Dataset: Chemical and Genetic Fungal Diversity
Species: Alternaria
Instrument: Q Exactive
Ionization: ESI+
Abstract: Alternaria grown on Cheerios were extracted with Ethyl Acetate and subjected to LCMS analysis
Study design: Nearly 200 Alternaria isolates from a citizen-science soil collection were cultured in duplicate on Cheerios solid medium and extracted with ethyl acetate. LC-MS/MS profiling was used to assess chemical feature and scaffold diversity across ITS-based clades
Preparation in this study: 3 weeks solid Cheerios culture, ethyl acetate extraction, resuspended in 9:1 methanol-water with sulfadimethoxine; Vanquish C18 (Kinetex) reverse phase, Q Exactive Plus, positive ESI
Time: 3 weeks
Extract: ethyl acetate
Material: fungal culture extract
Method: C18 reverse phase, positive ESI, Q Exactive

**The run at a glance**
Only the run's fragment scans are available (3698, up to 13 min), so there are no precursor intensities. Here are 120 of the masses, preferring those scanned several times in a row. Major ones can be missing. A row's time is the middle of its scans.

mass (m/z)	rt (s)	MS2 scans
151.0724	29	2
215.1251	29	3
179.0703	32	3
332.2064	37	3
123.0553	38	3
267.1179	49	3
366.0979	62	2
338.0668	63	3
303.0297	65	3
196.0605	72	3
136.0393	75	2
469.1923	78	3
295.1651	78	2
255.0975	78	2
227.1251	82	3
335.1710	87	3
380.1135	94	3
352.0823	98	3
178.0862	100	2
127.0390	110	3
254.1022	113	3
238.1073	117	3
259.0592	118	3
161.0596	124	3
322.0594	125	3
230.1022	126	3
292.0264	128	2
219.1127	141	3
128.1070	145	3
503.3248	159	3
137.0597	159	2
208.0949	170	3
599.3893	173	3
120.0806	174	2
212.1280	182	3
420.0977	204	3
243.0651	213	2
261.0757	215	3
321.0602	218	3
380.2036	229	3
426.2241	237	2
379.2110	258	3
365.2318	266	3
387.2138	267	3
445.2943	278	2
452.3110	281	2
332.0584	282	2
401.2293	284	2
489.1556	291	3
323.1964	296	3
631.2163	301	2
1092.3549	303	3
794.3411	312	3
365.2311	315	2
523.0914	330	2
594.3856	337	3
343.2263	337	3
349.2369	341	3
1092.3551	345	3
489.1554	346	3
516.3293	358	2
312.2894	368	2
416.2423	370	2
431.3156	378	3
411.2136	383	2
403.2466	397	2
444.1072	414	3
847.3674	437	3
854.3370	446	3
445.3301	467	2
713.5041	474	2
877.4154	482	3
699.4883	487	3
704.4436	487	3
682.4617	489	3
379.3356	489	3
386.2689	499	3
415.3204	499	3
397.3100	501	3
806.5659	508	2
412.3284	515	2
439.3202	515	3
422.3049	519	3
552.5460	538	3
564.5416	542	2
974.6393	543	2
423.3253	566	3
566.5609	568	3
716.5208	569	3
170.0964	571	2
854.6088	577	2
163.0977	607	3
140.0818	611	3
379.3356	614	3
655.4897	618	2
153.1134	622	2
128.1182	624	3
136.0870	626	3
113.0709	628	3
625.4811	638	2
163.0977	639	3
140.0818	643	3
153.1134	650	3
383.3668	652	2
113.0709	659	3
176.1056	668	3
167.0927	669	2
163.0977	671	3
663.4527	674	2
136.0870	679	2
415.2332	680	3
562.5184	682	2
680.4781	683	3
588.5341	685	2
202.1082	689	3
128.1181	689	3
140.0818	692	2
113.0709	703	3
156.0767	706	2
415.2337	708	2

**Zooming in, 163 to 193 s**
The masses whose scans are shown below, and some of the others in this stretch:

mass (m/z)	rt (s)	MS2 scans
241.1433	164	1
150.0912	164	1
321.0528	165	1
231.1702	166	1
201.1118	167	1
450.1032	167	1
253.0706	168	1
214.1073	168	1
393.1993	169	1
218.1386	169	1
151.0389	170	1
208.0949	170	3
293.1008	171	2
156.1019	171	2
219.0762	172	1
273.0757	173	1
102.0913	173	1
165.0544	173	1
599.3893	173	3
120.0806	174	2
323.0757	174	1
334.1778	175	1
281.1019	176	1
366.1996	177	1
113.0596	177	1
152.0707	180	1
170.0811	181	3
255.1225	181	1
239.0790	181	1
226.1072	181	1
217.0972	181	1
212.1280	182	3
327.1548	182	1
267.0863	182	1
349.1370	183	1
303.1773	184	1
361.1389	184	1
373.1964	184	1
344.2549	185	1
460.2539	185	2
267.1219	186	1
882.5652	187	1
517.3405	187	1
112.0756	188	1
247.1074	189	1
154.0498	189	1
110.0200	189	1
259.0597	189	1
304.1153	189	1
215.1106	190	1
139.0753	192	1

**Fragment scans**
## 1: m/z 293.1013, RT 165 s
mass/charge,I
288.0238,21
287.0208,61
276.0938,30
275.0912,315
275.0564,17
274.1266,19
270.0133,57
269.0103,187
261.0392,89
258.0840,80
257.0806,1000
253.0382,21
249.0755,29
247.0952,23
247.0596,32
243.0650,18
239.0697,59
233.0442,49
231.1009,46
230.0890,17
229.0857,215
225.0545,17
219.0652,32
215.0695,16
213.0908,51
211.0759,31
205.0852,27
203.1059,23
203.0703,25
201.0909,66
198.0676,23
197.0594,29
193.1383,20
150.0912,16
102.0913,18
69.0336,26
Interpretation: [M+H]+ of C15H16O6. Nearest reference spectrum Altenuene, COc1cc(O)c2c(c1)C1=CC(O)C(O)CC1(C)OC2=O; the fit is partial, so an isomer is as likely.
Peak assignments:
  m/z 69.0336 C4H5O+
  m/z 201.0909 C13H13O2+ (loss of C2H4O4)
  m/z 203.1059 C13H15O2+ (loss of C2H2O4)
  m/z 211.0759 C14H11O2+
  m/z 213.0908 C14H13O2+ (loss of CH4O4)
  m/z 229.0857 C14H13O3+ (loss of CH2O2 + H2O)
  m/z 231.1009 C14H15O3+ (loss of CH2O3)
  m/z 239.0697 C15H11O3+ (loss of 3 H2O)
  m/z 257.0806 C15H13O4+ (loss of 2 H2O)
  m/z 275.0912 C15H15O5+ (loss of H2O)

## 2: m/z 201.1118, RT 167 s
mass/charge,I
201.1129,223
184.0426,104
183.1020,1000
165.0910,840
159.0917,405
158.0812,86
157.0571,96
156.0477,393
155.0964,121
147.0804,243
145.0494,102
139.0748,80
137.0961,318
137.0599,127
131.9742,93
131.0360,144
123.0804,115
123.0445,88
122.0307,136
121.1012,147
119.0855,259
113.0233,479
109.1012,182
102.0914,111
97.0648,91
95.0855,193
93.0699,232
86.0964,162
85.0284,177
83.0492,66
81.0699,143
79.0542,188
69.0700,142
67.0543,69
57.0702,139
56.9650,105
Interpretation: Level 4: C10H17O4+.
Peak assignments:
  m/z 57.0702 C4H9+ (loss of C6H8O4)
  m/z 67.0543 C5H7+ (loss of C5H10O4)
  m/z 69.0700 C5H9+ (loss of C5H8O4)
  m/z 79.0542 C6H7+ (loss of C4H10O4)
  m/z 81.0699 C6H9+ (loss of C4H8O4)
  m/z 83.0492 C5H7O+ (loss of C5H10O3)
  m/z 85.0284 C4H5O2+ (loss of C6H12O2)
  m/z 93.0699 C7H9+ (loss of C3H8O4)
  m/z 95.0855 C7H11+ (loss of C3H6O4)
  m/z 97.0648 C6H9O+ (loss of C4H8O3)
  m/z 109.1012 C8H13+ (loss of C2H4O4)
  m/z 113.0233 C5H5O3+ (loss of C5H12O)
  m/z 119.0855 C9H11+
  m/z 121.1012 C9H13+ (loss of CH4O4)
  m/z 123.0445 C7H7O2+
  m/z 123.0804 C8H11O+ (loss of C2H6O3)
  m/z 137.0599 C8H9O2+
  m/z 137.0961 C9H13O+ (loss of CH2O2 + H2O)
  m/z 139.0748 C8H11O2+ (loss of C2H6O2)
  m/z 145.0494 C6H9O4+ (loss of C4H8)
  m/z 147.0804 C10H11O+ (loss of 3 H2O)
  m/z 165.0910 C10H13O2+ (loss of 2 H2O)
  m/z 183.1020 C10H15O3+ (loss of H2O)
  m/z 201.1129 C10H17O4+ (precursor)

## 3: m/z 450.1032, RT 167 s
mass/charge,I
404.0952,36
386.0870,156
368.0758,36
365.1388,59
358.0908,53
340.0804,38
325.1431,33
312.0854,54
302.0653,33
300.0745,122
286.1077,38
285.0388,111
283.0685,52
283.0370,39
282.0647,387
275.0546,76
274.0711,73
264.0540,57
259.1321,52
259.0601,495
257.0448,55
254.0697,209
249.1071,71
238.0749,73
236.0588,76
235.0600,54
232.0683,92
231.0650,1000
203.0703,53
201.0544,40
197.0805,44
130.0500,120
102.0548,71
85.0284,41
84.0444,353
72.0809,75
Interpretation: Ion C20H20NO11+, likely [M+H]+ of C20H19NO11; structure open.
Peak assignments:
  m/z 72.0809 C4H10N+
  m/z 84.0444 C4H6NO+
  m/z 85.0284 C4H5O2+
  m/z 102.0548 C4H8NO2+
  m/z 130.0500 C5H8NO3+
  m/z 197.0805 C10H13O4+
  m/z 201.0544 C12H9O3+
  m/z 203.0703 C12H11O3+
  m/z 231.0650 C13H11O4+
  m/z 235.0600 C12H11O5+
  m/z 257.0448 C14H9O5+ (loss of C6H11NO6)
  m/z 259.0601 C14H11O5+ (loss of C6H9NO6)
  m/z 274.0711 C14H12NO5+ (loss of C6H8O6)
  m/z 275.0546 C14H11O6+ (loss of C6H9NO5)
  m/z 285.0388 C15H9O6+ (loss of C5H11NO5)
  m/z 312.0854 C17H14NO5+ (loss of C3H6O6)
  m/z 358.0908 C18H16NO7+ (loss of C2H4O4)
  m/z 386.0870 C19H16NO8+ (loss of CH2O2 + H2O)

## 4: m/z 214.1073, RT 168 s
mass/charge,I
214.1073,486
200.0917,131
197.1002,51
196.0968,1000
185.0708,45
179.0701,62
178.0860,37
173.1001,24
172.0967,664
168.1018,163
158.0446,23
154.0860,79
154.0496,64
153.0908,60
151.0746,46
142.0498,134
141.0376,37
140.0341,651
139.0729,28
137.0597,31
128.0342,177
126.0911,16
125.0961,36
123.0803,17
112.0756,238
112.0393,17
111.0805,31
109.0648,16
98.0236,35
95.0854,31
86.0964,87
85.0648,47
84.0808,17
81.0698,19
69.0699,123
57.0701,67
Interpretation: Ion C10H16NO4+, likely [M+H]+ of C10H15NO4; structure open.
Peak assignments:
  m/z 57.0701 C4H9+ (loss of C6H7NO4)
  m/z 69.0699 C5H9+ (loss of C5H7NO4)
  m/z 85.0648 C5H9O+ (loss of C5H7NO3)
  m/z 86.0964 C5H12N+ (loss of C5H4O4)
  m/z 112.0756 C6H10NO+ (loss of C4H6O3)
  m/z 128.0342 C5H6NO3+ (loss of C5H10O)
  m/z 140.0341 C6H6NO3+ (loss of C4H10O)
  m/z 142.0498 C6H8NO3+ (loss of C4H8O)
  m/z 151.0746 C9H11O2+ (loss of CH5NO2)
  m/z 153.0908 C9H13O2+ (loss of CH3NO2)
  m/z 154.0496 C7H8NO3+ (loss of C3H8O)
  m/z 154.0860 C8H12NO2+ (loss of C2H4O2)
  m/z 168.1018 C9H14NO2+ (loss of CH2O2)
  m/z 172.0967 C8H14NO3+ (loss of C2H2O)
  m/z 179.0701 C10H11O3+ (loss of H2O + NH3)
  m/z 196.0968 C10H14NO3+ (loss of H2O)
  m/z 200.0917 C9H14NO4+ (loss of CH2)
  m/z 214.1073 C10H16NO4+ (precursor)

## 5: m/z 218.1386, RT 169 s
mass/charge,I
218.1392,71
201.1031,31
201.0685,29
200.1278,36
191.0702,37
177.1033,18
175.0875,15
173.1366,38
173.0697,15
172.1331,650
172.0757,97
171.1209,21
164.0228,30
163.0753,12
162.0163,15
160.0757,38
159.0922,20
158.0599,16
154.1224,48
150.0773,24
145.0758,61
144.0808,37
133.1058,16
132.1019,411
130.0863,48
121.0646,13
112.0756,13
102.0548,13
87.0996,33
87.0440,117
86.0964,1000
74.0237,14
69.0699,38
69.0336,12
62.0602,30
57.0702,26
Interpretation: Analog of 3-hydroxybutyroyl 2-aminopentanoic acid (CCCC(NC(=O)CC(C)O)C(=O)O); mass difference +14.0157, +CH2. That gives C10H19NO4 ([M+H]+). Probably one more CH2 (methylated form or homolog); the site is not known. The scaffold is a hypothesis.
Peak assignments:
  m/z 69.0336 C4H5O+ (loss of C6H15NO3)
  m/z 74.0237 C2H4NO2+ (loss of C8H16O2)
  m/z 86.0964 C5H12N+ (loss of C5H8O4)
  m/z 87.0440 C4H7O2+ (loss of C6H13NO2)
  m/z 130.0863 C6H12NO2+ (loss of C4H8O2)
  m/z 132.1019 C6H14NO2+ (loss of C4H6O2)
  m/z 154.1224 C9H16NO+ (loss of CH2O2 + H2O)
  m/z 172.1331 C9H18NO2+ (loss of CH2O2)
  m/z 200.1278 C10H18NO3+ (loss of H2O)
  m/z 218.1392 C10H20NO4+ (precursor)

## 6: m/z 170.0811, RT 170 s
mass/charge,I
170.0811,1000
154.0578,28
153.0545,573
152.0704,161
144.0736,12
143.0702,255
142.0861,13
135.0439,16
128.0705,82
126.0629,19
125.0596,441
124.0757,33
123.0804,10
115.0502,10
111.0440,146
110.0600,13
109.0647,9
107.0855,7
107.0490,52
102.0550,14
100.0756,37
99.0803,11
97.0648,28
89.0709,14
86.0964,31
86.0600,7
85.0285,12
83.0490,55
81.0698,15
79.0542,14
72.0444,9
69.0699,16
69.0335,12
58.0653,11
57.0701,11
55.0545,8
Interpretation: Composition C8H12NO3+; not identified further.
Peak assignments:
  m/z 83.0490 C5H7O+ (loss of C3H5NO2)
  m/z 86.0964 C5H12N+ (loss of C3O3)
  m/z 97.0648 C6H9O+ (loss of C2H3NO2)
  m/z 100.0756 C5H10NO+ (loss of C3H2O2)
  m/z 107.0490 C7H7O+ (loss of CH5NO2)
  m/z 111.0440 C6H7O2+ (loss of C2H5NO)
  m/z 124.0757 C7H10NO+ (loss of CH2O2)
  m/z 125.0596 C7H9O2+ (loss of CH3NO)
  m/z 128.0705 C6H10NO2+ (loss of C2H2O)
  m/z 143.0702 C7H11O3+ (loss of HCN)
  m/z 152.0704 C8H10NO2+ (loss of H2O)
  m/z 153.0545 C8H9O3+ (loss of NH3)
  m/z 170.0811 C8H12NO3+ (precursor)

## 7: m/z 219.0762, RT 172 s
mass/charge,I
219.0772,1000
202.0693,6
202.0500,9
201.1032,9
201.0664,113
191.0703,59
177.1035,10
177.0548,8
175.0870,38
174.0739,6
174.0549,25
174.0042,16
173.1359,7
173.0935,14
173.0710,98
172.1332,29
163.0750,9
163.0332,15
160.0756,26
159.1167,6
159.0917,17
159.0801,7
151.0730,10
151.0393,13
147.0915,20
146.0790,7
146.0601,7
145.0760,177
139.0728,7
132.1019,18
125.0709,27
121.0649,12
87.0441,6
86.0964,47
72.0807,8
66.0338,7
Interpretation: Ion C11H11N2O3+, likely [M+H]+ of C11H10N2O3; structure open.
Peak assignments:
  m/z 66.0338 C4H4N+ (loss of C7H7NO3)
  m/z 121.0649 C8H9O+ (loss of C3H2N2O2)
  m/z 145.0760 C9H9N2+ (loss of C2H2O3)
  m/z 147.0915 C9H11N2+ (loss of C2O3)
  m/z 151.0393 C8H7O3+ (loss of C3H4N2)
  m/z 160.0756 C10H10NO+ (loss of CHNO2)
  m/z 163.0750 C10H11O2+ (loss of CN2O)
  m/z 173.0710 C10H9N2O+ (loss of CH2O2)
  m/z 174.0549 C10H8NO2+ (loss of CH3NO)
  m/z 175.0870 C10H11N2O+ (loss of CO2)
  m/z 177.0548 C10H9O3+ (loss of CH2N2)
  m/z 201.0664 C11H9N2O2+ (loss of H2O)
  m/z 202.0500 C11H8NO3+ (loss of NH3)
  m/z 219.0772 C11H11N2O3+ (precursor)

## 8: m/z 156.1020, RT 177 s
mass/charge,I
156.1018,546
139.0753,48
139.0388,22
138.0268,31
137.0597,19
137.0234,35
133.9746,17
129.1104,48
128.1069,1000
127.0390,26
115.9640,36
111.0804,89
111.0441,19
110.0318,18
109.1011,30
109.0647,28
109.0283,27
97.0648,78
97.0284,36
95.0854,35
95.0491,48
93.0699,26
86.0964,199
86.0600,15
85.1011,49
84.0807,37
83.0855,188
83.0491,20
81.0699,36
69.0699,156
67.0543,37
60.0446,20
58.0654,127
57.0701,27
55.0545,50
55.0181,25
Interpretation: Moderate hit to Bemegride, CCC1(C)CC(=O)NC(=O)C1; C8H13NO2 as [M+H]+. The formula is firmer than the structure.
Peak assignments:
  m/z 55.0181 C3H3O+ (loss of C5H11NO)
  m/z 55.0545 C4H7+ (loss of C4H7NO2)
  m/z 57.0701 C4H9+ (loss of C4H5NO2)
  m/z 67.0543 C5H7+ (loss of C3H7NO2)
  m/z 69.0699 C5H9+ (loss of C3H5NO2)
  m/z 83.0855 C6H11+ (loss of C2H3NO2)
  m/z 85.1011 C6H13+ (loss of C2HNO2)
  m/z 86.0964 C5H12N+ (loss of C3H2O2)
  m/z 93.0699 C7H9+ (loss of CH5NO2)
  m/z 97.0648 C6H9O+ (loss of C2H5NO)
  m/z 111.0804 C7H11O+ (loss of CH3NO)
  m/z 128.1069 C7H14NO+ (loss of CO)
  m/z 139.0753 C8H11O2+ (loss of NH3)
  m/z 156.1018 C8H14NO2+ (precursor)

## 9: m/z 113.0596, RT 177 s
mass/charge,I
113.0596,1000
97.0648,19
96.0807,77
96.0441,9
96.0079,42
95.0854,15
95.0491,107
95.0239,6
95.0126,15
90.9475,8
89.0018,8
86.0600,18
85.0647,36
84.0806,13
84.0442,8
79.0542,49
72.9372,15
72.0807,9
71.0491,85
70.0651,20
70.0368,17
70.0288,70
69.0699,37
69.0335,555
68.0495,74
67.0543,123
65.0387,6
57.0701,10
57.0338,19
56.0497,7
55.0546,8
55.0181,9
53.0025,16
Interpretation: Composition C6H9O2+; not identified further.
Peak assignments:
  m/z 67.0543 C5H7+ (loss of CH2O2)
  m/z 69.0335 C4H5O+ (loss of C2H4O)
  m/z 69.0699 C5H9+ (loss of CO2)
  m/z 71.0491 C4H7O+ (loss of C2H2O)
  m/z 85.0647 C5H9O+ (loss of CO)
  m/z 95.0491 C6H7O+ (loss of H2O)
  m/z 113.0596 C6H9O2+ (precursor)
Possible structures for C6H10O3 [M+H-H2O]+ (probability):
  (Hydroxyethyl)methacrylate, C=C(C)C(=O)OCCO, p=0.14
  other, p=0.86

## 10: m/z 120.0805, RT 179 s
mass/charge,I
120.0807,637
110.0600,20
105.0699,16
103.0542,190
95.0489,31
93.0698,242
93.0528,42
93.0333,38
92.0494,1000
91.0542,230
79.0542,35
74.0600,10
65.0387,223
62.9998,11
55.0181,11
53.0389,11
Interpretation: Composition C8H10N+; not identified further.
Peak assignments:
  m/z 65.0387 C5H5+ (loss of C3H5N)
  m/z 91.0542 C7H7+ (loss of CH3N)
  m/z 92.0494 C6H6N+ (loss of C2H4)
  m/z 93.0698 C7H9+ (loss of HCN)
  m/z 103.0542 C8H7+ (loss of NH3)
  m/z 120.0807 C8H10N+ (precursor)

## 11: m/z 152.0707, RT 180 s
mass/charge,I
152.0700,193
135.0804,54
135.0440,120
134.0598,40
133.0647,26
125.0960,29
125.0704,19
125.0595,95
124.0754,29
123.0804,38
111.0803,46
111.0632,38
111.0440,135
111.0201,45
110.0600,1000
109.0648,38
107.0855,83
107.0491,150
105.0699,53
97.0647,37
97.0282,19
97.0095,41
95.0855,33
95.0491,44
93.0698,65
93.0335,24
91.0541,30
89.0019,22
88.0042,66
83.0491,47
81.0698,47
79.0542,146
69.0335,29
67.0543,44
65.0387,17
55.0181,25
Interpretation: Composition C8H10NO2+; not identified further.
Peak assignments:
  m/z 67.0543 C5H7+ (loss of C3H3NO2)
  m/z 79.0542 C6H7+ (loss of C2H3NO2)
  m/z 81.0698 C6H9+ (loss of C2HNO2)
  m/z 83.0491 C5H7O+ (loss of C3H3NO)
  m/z 93.0698 C7H9+ (loss of CHNO2)
  m/z 95.0491 C6H7O+ (loss of C2H3NO)
  m/z 107.0491 C7H7O+ (loss of CH3NO)
  m/z 110.0600 C6H8NO+ (loss of C2H2O)
  m/z 111.0440 C6H7O2+ (loss of C2H3N)
  m/z 125.0595 C7H9O2+ (loss of HCN)
  m/z 135.0440 C8H7O2+ (loss of NH3)
  m/z 152.0700 C8H10NO2+ (precursor)

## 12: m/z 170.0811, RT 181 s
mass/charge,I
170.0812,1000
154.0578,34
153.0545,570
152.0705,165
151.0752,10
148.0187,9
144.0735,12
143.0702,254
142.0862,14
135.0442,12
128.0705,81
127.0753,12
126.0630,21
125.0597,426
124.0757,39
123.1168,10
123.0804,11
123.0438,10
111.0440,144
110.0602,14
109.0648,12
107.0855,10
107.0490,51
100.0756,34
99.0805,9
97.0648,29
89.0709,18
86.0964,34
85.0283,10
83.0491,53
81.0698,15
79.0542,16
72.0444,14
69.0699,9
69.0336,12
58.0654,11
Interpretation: Composition C8H12NO3+; not identified further.
Peak assignments:
  m/z 83.0491 C5H7O+ (loss of C3H5NO2)
  m/z 86.0964 C5H12N+ (loss of C3O3)
  m/z 97.0648 C6H9O+ (loss of C2H3NO2)
  m/z 100.0756 C5H10NO+ (loss of C3H2O2)
  m/z 107.0490 C7H7O+ (loss of CH5NO2)
  m/z 111.0440 C6H7O2+ (loss of C2H5NO)
  m/z 124.0757 C7H10NO+ (loss of CH2O2)
  m/z 125.0597 C7H9O2+ (loss of CH3NO)
  m/z 128.0705 C6H10NO2+ (loss of C2H2O)
  m/z 143.0702 C7H11O3+ (loss of HCN)
  m/z 152.0705 C8H10NO2+ (loss of H2O)
  m/z 153.0545 C8H9O3+ (loss of NH3)
  m/z 170.0812 C8H12NO3+ (precursor)

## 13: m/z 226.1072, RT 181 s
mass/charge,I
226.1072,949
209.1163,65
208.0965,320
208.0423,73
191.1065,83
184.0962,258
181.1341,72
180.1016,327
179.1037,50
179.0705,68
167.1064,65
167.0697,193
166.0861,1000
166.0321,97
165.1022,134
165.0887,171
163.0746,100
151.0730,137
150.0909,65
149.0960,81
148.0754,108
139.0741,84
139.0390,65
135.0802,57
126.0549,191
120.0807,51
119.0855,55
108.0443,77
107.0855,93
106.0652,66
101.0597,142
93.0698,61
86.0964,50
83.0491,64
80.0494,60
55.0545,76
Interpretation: Ion C11H16NO4+, likely [M+H]+ of C11H15NO4; structure open.
Peak assignments:
  m/z 55.0545 C4H7+ (loss of C7H9NO4)
  m/z 80.0494 C5H6N+ (loss of C6H10O4)
  m/z 83.0491 C5H7O+ (loss of C6H9NO3)
  m/z 86.0964 C5H12N+ (loss of C6H4O4)
  m/z 93.0698 C7H9+ (loss of C4H7NO4)
  m/z 101.0597 C5H9O2+ (loss of C6H7NO2)
  m/z 106.0652 C7H8N+ (loss of C4H8O4)
  m/z 107.0855 C8H11+ (loss of C3H5NO4)
  m/z 108.0443 C6H6NO+ (loss of C5H10O3)
  m/z 119.0855 C9H11+ (loss of C2H5NO4)
  m/z 120.0807 C8H10N+ (loss of C3H6O4)
  m/z 126.0549 C6H8NO2+ (loss of C5H8O2)
  m/z 135.0802 C9H11O+ (loss of C2H5NO3)
  m/z 139.0390 C7H7O3+ (loss of C4H9NO)
  m/z 148.0754 C9H10NO+ (loss of C2H6O3)
  m/z 149.0960 C10H13O+ (loss of CH3NO3)
  m/z 150.0909 C9H12NO+ (loss of C2H4O3)
  m/z 163.0746 C10H11O2+ (loss of CH5NO2)
  m/z 166.0861 C9H12NO2+ (loss of C2H4O2)
  m/z 167.0697 C9H11O3+ (loss of C2H5NO)
  m/z 167.1064 C10H15O2+ (loss of CHNO2)
  m/z 179.0705 C10H11O3+ (loss of CH5NO)
  m/z 180.1016 C10H14NO2+ (loss of CH2O2)
  m/z 184.0962 C9H14NO3+ (loss of C2H2O)
  m/z 208.0965 C11H14NO3+ (loss of H2O)
  m/z 226.1072 C11H16NO4+ (precursor)

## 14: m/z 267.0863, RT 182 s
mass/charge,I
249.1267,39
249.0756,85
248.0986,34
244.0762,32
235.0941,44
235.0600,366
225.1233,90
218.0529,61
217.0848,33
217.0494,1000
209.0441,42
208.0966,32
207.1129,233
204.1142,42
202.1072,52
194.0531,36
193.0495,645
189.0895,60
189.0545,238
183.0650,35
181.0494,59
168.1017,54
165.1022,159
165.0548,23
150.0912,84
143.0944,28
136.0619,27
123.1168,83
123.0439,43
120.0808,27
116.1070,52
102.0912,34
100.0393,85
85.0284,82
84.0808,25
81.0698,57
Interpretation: Ion C13H15O6+, likely [M+H]+ of C13H14O6; structure open.
Peak assignments:
  m/z 81.0698 C6H9+ (loss of C7H6O6)
  m/z 85.0284 C4H5O2+ (loss of C9H10O4)
  m/z 123.0439 C7H7O2+ (loss of C6H8O4)
  m/z 181.0494 C9H9O4+ (loss of C4H6O2)
  m/z 189.0545 C11H9O3+ (loss of C2H6O3)
  m/z 193.0495 C10H9O4+ (loss of C3H6O2)
  m/z 209.0441 C10H9O5+ (loss of C3H6O)
  m/z 217.0494 C12H9O4+
  m/z 235.0600 C12H11O5+ (loss of CH4O)
  m/z 249.0756 C13H13O5+ (loss of H2O)

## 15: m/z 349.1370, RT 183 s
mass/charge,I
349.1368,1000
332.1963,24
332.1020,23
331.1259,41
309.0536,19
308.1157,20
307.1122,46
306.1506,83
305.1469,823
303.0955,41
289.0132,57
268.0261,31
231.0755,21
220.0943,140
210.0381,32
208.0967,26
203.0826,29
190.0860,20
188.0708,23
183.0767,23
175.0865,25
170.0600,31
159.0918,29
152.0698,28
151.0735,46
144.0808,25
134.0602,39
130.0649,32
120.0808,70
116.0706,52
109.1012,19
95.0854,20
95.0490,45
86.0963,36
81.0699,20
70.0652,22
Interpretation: Composition C15H22N2NaO6+; not identified further. Another ion of the same compound would help confirm this.
Peak assignments:
  m/z 86.0963 C5H12N+
  m/z 95.0490 C6H7O+
  m/z 116.0706 C5H10NO2+
  m/z 120.0808 C8H10N+
  m/z 134.0602 C8H8NO+
  m/z 151.0735 C7H12NaO2+ (loss of C8H10N2O4)
  m/z 220.0943 C10H15NNaO3+ (loss of C5H7NO3)
  m/z 303.0955 C13H16N2NaO5+ (loss of C2H6O)
  m/z 305.1469 C14H22N2NaO4+ (loss of CO2)
  m/z 331.1259 C15H20N2NaO5+ (loss of H2O)
  m/z 349.1368 C15H22N2NaO6+ (precursor)

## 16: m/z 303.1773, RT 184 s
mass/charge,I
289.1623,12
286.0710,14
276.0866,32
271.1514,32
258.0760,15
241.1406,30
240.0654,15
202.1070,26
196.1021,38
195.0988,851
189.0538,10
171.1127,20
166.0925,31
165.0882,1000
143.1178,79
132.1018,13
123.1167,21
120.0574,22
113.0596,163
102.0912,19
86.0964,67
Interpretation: Composition C11H23N6O4+; not identified further.
Peak assignments:
  m/z 86.0964 C5H12N+
  m/z 113.0596 C6H9O2+ (loss of C5H14N6O2)
  m/z 143.1178 C7H15N2O+ (loss of C4H8N4O3)
  m/z 165.0882 C6H9N6+

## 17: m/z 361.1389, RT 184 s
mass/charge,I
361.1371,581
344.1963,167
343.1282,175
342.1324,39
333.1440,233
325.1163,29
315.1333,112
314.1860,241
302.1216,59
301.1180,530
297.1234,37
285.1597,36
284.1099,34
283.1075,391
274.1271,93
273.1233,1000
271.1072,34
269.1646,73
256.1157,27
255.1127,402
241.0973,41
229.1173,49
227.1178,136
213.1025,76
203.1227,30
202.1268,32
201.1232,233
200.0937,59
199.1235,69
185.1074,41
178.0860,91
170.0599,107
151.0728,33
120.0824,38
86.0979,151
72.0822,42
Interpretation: Ion C18H21N2O6+, likely [M+H]+ of C18H20N2O6; structure open.
Peak assignments:
  m/z 170.0599 C11H8NO+ (loss of C7H13NO5)
  m/z 178.0860 C10H12NO2+ (loss of C8H9NO4)
  m/z 185.1074 C12H13N2+ (loss of C6H8O6)
  m/z 199.1235 C13H15N2+ (loss of C5H6O6)
  m/z 213.1025 C13H13N2O+ (loss of C5H8O5)
  m/z 227.1178 C14H15N2O+ (loss of C4H6O5)
  m/z 229.1173 C10H17N2O4+ (loss of C8H4O2)
  m/z 241.0973 C14H13N2O2+ (loss of C4H8O4)
  m/z 255.1127 C15H15N2O2+ (loss of C3H6O4)
  m/z 273.1233 C15H17N2O3+ (loss of C3H4O3)
  m/z 283.1075 C16H15N2O3+ (loss of C2H6O3)
  m/z 301.1180 C16H17N2O4+ (loss of C2H4O2)
  m/z 315.1333 C17H19N2O4+ (loss of CH2O2)
  m/z 333.1440 C17H21N2O5+ (loss of CO)
  m/z 343.1282 C18H19N2O5+ (loss of H2O)
  m/z 361.1371 C18H21N2O6+ (precursor)
Possible structures for C18H20N2O6 [M+H]+ (probability):
  CC1=C(CCC(=O)O)C(=Cc2[nH]c(C=O)c(C)c2CCC(=O)O)NC1=O (in silico), p=0.09
  Cc1c(-c2[nH]c(C=O)c(CCC(=O)O)c2C)[nH]c(C=O)c1CCC(=O)O (in silico), p=0.03
  Cc1c(C=O)[nH]c(-c2[nH]c(C=O)c(C)c2CCC(=O)O)c1CCC(=O)O (in silico), p=0.03
  other, p=0.85

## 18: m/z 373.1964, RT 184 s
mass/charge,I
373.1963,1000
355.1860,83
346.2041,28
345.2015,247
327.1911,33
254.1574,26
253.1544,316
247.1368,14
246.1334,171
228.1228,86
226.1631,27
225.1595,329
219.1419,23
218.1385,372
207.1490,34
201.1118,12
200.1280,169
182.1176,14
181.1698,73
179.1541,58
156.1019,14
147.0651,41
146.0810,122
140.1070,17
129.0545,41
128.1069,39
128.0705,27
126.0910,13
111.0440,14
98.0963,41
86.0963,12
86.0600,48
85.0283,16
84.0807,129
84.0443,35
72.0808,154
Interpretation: Ion C17H29N2O7+, likely [M+H]+ of C17H28N2O7; structure open.
Peak assignments:
  m/z 72.0808 C4H10N+
  m/z 84.0443 C4H6NO+
  m/z 84.0807 C5H10N+
  m/z 85.0283 C4H5O2+
  m/z 86.0600 C4H8NO+
  m/z 98.0963 C6H12N+
  m/z 128.0705 C6H10NO2+
  m/z 128.1069 C7H14NO+
  m/z 129.0545 C6H9O3+
  m/z 140.1070 C8H14NO+
  m/z 146.0810 C6H12NO3+
  m/z 147.0651 C6H11O4+
  m/z 179.1541 C11H19N2+ (loss of C6H10O7)
  m/z 181.1698 C11H21N2+ (loss of C6H8O7)
  m/z 200.1280 C10H18NO3+ (loss of C7H11NO4)
  m/z 207.1490 C12H19N2O+ (loss of C5H10O6)
  m/z 218.1385 C10H20NO4+ (loss of C7H9NO3)
  m/z 225.1595 C12H21N2O2+ (loss of C5H8O5)
  m/z 228.1228 C11H18NO4+ (loss of C6H11NO3)
  m/z 246.1334 C11H20NO5+ (loss of C6H9NO2)
  m/z 253.1544 C13H21N2O3+ (loss of C4H8O4)
  m/z 327.1911 C16H27N2O5+ (loss of CH2O2)
  m/z 345.2015 C16H29N2O6+ (loss of CO)
  m/z 355.1860 C17H27N2O6+ (loss of H2O)
  m/z 373.1963 C17H29N2O7+ (precursor)

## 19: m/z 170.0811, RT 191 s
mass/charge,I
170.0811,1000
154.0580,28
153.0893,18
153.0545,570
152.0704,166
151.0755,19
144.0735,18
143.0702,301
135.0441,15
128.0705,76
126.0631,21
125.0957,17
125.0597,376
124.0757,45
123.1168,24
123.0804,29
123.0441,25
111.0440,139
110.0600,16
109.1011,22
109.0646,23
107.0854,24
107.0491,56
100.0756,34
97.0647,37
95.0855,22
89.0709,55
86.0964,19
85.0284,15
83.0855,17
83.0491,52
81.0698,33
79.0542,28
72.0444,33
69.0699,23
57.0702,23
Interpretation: Composition C8H12NO3+; not identified further.
Peak assignments:
  m/z 57.0702 C4H9+ (loss of C4H3NO3)
  m/z 72.0444 C3H6NO+ (loss of C5H6O2)
  m/z 79.0542 C6H7+ (loss of C2H5NO3)
  m/z 81.0698 C6H9+ (loss of C2H3NO3)
  m/z 83.0491 C5H7O+ (loss of C3H5NO2)
  m/z 97.0647 C6H9O+ (loss of C2H3NO2)
  m/z 100.0756 C5H10NO+ (loss of C3H2O2)
  m/z 107.0491 C7H7O+ (loss of CH5NO2)
  m/z 109.0646 C7H9O+ (loss of CH3NO2)
  m/z 111.0440 C6H7O2+ (loss of C2H5NO)
  m/z 123.0441 C7H7O2+ (loss of CH5NO)
  m/z 124.0757 C7H10NO+ (loss of CH2O2)
  m/z 125.0597 C7H9O2+ (loss of CH3NO)
  m/z 128.0705 C6H10NO2+ (loss of C2H2O)
  m/z 143.0702 C7H11O3+ (loss of HCN)
  m/z 152.0704 C8H10NO2+ (loss of H2O)
  m/z 153.0545 C8H9O3+ (loss of NH3)
  m/z 170.0811 C8H12NO3+ (precursor)

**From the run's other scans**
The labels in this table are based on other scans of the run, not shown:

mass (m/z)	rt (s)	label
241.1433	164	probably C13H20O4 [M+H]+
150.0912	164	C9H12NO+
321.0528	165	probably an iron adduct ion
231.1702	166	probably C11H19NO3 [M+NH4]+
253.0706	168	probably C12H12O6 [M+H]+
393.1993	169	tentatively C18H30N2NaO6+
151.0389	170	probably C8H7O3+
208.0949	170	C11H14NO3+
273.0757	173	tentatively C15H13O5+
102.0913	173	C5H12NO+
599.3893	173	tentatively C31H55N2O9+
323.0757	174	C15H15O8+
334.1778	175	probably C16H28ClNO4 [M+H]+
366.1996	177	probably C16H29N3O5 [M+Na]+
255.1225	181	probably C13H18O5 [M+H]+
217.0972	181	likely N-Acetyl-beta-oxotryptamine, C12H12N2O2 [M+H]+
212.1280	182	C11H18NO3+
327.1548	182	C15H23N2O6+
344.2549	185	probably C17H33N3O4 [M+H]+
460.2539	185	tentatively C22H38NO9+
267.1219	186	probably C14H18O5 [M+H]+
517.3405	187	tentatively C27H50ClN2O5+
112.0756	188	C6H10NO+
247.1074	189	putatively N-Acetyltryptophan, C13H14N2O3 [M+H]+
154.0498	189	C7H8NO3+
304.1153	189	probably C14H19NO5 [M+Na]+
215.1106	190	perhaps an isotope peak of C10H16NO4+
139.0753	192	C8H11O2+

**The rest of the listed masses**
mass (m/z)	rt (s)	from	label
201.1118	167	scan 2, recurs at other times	C10H17O4+ (perhaps background, or a peak's tail)
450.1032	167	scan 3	probably C20H19NO11 [M+H]+
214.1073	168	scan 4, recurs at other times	probably C10H15NO4 [M+H]+ (perhaps background, or a peak's tail)
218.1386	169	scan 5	probably C10H19NO4 [M+H]+
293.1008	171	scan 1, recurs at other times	tentatively Altenuene or an isomer, C15H16O6 [M+H]+ (perhaps background, or a peak's tail)
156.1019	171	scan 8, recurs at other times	tentatively Bemegride or an isomer, C8H13NO2 [M+H]+ (perhaps background, or a peak's tail)
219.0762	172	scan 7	probably C11H10N2O3 [M+H]+
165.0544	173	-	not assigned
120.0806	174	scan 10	C8H10N+
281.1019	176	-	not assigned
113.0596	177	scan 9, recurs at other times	C6H9O2+ (perhaps background, or a peak's tail)
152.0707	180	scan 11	C8H10NO2+
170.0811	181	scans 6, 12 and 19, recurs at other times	C8H12NO3+ (perhaps background, or a peak's tail)
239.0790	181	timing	probably [M+Na]+ of the molecule that gives 217.0972 (likely N-Acetyl-beta-oxotryptamine)
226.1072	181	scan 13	probably C11H15NO4 [M+H]+
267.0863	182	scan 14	probably C13H14O6 [M+H]+
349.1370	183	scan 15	probably C15H22N2NaO6+
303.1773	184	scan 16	C11H23N6O4+
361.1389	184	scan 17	probably C18H20N2O6 [M+H]+
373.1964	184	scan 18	probably C17H28N2O7 [M+H]+
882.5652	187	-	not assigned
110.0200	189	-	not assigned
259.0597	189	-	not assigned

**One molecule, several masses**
- At 181 s, 2 masses probably come from one molecule, likely N-Acetyl-beta-oxotryptamine (C12H12N2O2): 217.0972 [M+H]+ and 239.0790 [M+Na]+.